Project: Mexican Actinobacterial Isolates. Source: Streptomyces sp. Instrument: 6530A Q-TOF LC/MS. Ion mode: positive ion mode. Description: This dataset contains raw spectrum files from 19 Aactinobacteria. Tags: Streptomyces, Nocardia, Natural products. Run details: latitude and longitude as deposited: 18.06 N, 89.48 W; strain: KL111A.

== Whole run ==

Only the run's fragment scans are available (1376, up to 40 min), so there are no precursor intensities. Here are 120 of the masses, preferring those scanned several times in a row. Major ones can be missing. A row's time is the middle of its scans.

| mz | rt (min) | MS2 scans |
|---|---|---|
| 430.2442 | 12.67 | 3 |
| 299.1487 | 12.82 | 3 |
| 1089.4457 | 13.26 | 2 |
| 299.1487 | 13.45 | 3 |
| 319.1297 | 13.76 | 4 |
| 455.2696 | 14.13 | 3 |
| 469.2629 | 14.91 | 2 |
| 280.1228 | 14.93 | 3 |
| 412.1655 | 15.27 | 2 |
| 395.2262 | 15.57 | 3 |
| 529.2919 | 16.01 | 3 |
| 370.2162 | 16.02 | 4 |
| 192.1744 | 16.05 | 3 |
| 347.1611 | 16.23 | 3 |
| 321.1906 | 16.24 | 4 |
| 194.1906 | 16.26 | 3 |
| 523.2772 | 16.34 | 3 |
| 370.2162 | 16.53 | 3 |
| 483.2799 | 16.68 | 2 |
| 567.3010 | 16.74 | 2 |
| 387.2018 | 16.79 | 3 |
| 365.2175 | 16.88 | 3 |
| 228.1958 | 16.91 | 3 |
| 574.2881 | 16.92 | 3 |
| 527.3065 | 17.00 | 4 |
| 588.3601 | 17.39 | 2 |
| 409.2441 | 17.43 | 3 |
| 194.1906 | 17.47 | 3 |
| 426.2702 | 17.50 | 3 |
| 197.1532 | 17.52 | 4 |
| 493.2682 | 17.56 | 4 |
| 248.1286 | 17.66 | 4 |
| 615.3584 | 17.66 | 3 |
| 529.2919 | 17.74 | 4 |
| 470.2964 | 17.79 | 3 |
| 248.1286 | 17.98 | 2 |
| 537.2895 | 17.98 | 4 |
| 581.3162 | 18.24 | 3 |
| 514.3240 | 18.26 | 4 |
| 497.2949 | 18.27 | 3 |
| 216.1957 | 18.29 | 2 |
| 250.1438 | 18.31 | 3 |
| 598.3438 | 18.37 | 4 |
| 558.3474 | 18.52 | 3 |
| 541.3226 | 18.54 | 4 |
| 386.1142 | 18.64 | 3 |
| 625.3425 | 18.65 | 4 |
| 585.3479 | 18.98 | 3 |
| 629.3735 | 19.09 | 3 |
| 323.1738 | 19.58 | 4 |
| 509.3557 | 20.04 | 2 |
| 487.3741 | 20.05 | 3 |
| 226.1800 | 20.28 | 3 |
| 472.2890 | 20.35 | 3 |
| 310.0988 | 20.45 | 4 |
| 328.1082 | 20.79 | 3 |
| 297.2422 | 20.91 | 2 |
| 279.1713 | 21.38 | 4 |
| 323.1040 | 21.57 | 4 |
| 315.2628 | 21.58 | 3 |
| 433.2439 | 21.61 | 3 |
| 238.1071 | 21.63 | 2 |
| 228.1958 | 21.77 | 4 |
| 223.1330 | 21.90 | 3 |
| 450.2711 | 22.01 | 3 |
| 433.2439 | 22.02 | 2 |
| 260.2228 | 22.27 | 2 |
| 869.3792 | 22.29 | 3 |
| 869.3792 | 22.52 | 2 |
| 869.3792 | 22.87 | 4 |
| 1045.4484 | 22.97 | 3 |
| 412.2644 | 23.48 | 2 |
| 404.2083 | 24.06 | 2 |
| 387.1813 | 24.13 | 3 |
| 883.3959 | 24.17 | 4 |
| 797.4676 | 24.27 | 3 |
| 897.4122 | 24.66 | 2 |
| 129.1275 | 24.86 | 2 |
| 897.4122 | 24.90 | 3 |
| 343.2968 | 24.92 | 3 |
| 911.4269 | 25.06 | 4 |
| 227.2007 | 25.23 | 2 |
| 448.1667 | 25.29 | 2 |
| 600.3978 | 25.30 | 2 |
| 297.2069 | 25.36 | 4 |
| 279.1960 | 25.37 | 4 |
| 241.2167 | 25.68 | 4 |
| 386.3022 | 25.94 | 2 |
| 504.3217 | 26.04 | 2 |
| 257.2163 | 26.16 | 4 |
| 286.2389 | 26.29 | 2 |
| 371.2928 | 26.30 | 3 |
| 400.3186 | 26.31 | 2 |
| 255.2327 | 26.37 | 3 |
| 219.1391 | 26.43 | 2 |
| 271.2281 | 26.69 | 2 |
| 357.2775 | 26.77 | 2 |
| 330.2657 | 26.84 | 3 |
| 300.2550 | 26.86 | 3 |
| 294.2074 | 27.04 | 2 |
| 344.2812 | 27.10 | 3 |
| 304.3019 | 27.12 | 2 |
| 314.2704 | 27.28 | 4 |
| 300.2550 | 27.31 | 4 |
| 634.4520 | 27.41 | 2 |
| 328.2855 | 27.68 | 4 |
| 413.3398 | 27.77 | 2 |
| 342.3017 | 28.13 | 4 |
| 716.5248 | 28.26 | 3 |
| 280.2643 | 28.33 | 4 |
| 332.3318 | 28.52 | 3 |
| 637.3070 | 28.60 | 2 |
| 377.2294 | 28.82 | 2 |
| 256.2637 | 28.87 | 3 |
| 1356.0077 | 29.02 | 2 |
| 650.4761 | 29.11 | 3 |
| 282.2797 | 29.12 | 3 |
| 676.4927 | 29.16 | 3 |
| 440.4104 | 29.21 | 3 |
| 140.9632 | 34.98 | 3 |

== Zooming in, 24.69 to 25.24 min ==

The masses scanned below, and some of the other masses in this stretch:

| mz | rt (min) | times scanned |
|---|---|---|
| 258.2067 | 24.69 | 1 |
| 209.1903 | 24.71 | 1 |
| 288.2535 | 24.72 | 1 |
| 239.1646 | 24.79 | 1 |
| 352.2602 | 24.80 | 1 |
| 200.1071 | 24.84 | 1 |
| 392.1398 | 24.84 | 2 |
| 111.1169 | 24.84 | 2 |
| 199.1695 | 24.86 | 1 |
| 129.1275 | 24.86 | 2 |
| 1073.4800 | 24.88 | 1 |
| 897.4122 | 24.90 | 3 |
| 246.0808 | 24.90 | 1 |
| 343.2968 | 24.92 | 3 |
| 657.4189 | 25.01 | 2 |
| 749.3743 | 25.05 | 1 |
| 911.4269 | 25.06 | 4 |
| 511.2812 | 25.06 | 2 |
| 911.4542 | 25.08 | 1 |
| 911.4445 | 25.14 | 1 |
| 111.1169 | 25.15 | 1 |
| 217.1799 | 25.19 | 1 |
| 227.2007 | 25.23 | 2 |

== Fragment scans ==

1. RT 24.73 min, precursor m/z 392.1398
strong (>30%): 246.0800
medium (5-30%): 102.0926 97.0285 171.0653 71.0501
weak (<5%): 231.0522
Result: Mass differences fit C6H10O4 to 246.0800. Fragments with one fitting formula: 102.0926 C5H12NO+. Ranked ion formulas (unconfirmed): C15H27N3O5PS+, score 0.08.

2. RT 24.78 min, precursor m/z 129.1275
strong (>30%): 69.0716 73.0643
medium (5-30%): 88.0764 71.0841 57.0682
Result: Mass differences fit C4H8 to 73.0643. Ion C8H17O+, likely [M+H]+ of C8H16O; structure open. Much of the strong signal is not assigned to this ion.

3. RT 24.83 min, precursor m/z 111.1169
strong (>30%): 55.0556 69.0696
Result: Mass differences fit C3H6 to 69.0696. Composition C8H15+; not identified further. Confidence 1.00.

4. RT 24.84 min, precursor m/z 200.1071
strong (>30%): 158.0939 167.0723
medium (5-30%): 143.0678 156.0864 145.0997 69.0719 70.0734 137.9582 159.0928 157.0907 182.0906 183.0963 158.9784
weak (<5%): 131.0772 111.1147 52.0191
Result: Best ion formula, uncertain: C13H14NO+. This ion alone may not settle the call. Much of the strong signal is not assigned to this ion.

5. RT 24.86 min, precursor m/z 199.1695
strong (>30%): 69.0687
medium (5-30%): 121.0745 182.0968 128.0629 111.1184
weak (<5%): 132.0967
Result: Ion C12H23O2+, likely [M+H]+ of C12H22O2; structure open. Confidence 0.74.
Candidates, with the chance of each: 5-Dodecanolide, CCCCCCCC1CCCC(=O)O1 as [M+H]+: 0.21; CC(C)C(=O)OCC(C)(C)C(O)C(C)C as [M+H-H2O]+: 0.04; something else: 0.75

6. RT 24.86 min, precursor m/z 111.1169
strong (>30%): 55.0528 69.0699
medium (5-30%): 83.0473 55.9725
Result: Composition C8H15+; not identified further. Possibly formed in the source. Confidence 1.00.

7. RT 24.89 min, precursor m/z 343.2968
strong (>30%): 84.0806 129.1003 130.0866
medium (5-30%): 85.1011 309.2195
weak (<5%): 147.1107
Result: Composition C19H39N2O3+; not identified further. Confidence 1.00.

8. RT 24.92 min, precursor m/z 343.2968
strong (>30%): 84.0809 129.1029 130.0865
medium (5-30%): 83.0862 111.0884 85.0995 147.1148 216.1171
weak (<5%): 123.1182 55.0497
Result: Composition C19H39N2O3+; not identified further. Confidence 1.00. Likely class: Carboxylic acids and derivatives.

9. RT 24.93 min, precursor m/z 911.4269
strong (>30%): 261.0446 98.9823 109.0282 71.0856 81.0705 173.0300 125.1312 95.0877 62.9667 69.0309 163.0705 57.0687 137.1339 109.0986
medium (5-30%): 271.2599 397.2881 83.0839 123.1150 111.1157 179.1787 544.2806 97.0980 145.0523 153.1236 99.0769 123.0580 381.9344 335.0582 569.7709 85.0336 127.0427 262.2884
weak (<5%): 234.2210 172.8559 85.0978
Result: Fragments with one fitting formula: 137.1339 C10H17+, 125.1312 C9H17+, 81.0705 C6H9+, 71.0856 C5H11+, 57.0687 C4H9+.

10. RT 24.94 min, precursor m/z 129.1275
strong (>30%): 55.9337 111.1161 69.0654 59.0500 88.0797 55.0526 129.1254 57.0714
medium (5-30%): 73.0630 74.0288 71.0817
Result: Mass differences fit H2O to 111.1161. Ion C8H17O+, likely [M+H]+ of C8H16O; structure open.

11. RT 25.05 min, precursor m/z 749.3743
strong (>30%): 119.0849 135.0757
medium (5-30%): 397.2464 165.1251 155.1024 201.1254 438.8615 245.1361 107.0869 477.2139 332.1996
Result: Fragments with one fitting formula: 107.0869 C8H11+.

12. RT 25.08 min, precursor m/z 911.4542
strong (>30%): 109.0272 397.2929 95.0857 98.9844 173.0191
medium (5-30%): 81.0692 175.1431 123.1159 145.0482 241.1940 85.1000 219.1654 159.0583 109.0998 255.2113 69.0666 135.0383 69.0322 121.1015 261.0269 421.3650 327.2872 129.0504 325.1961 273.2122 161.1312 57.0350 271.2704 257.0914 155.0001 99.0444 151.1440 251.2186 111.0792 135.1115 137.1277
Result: Fragments with one fitting formula: 121.1015 C9H13+, 85.1000 C6H13+, 57.0350 C3H5O+.

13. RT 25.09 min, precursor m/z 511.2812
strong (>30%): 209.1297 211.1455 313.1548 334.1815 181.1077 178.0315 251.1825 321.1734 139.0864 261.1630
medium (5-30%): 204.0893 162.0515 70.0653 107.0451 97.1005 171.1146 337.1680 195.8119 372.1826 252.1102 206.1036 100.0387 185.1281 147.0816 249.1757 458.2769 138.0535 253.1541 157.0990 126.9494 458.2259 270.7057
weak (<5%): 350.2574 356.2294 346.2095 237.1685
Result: Fragments with one fitting formula: 97.1005 C7H13+, 70.0653 C4H8N+. Commonly read as 70.0653 (proline immonium), though other structures fit.

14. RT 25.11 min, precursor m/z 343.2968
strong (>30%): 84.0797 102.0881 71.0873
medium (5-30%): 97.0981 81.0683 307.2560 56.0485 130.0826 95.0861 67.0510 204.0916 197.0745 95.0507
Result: Composition C19H39N2O3+; not identified further. Confidence 0.99. Likely class: Carboxylic acids and derivatives.

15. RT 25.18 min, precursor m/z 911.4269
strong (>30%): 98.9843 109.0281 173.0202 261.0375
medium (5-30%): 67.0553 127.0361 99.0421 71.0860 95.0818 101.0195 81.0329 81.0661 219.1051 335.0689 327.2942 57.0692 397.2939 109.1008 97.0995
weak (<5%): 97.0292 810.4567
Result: Fragments with one fitting formula: 97.0995 C7H13+, 71.0860 C5H11+, 67.0553 C5H7+, 57.0692 C4H9+.

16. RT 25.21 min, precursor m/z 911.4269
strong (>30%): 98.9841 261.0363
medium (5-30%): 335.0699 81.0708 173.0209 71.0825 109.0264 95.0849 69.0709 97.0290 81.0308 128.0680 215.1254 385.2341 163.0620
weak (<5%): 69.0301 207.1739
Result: Fragments with one fitting formula: 81.0708 C6H9+, 69.0709 C5H9+.

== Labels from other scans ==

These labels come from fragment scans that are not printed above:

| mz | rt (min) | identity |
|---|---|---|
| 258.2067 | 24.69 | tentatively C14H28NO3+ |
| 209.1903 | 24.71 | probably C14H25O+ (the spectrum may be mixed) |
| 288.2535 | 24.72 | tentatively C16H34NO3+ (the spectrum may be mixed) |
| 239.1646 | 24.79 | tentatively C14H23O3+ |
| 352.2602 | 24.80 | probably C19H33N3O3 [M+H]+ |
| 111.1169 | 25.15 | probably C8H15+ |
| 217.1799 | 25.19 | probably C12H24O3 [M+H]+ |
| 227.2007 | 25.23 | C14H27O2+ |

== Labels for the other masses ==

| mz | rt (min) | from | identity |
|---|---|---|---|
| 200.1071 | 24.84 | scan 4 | tentatively C13H14NO+ (the spectrum may be mixed) |
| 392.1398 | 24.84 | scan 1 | unknown |
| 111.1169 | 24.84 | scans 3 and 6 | C8H15+ |
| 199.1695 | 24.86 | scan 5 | probably C12H22O2 [M+H]+ |
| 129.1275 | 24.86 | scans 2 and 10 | probably C8H16O [M+H]+ (the spectrum may be mixed) |
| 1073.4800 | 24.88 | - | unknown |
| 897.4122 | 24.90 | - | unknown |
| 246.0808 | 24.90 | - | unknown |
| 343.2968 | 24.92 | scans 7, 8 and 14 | C19H39N2O3+ |
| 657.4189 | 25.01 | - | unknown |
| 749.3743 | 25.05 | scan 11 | unknown |
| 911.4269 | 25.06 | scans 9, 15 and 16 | unknown |
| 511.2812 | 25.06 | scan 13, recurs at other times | unknown (perhaps background, or a peak's tail) |
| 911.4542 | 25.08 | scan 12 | unknown |
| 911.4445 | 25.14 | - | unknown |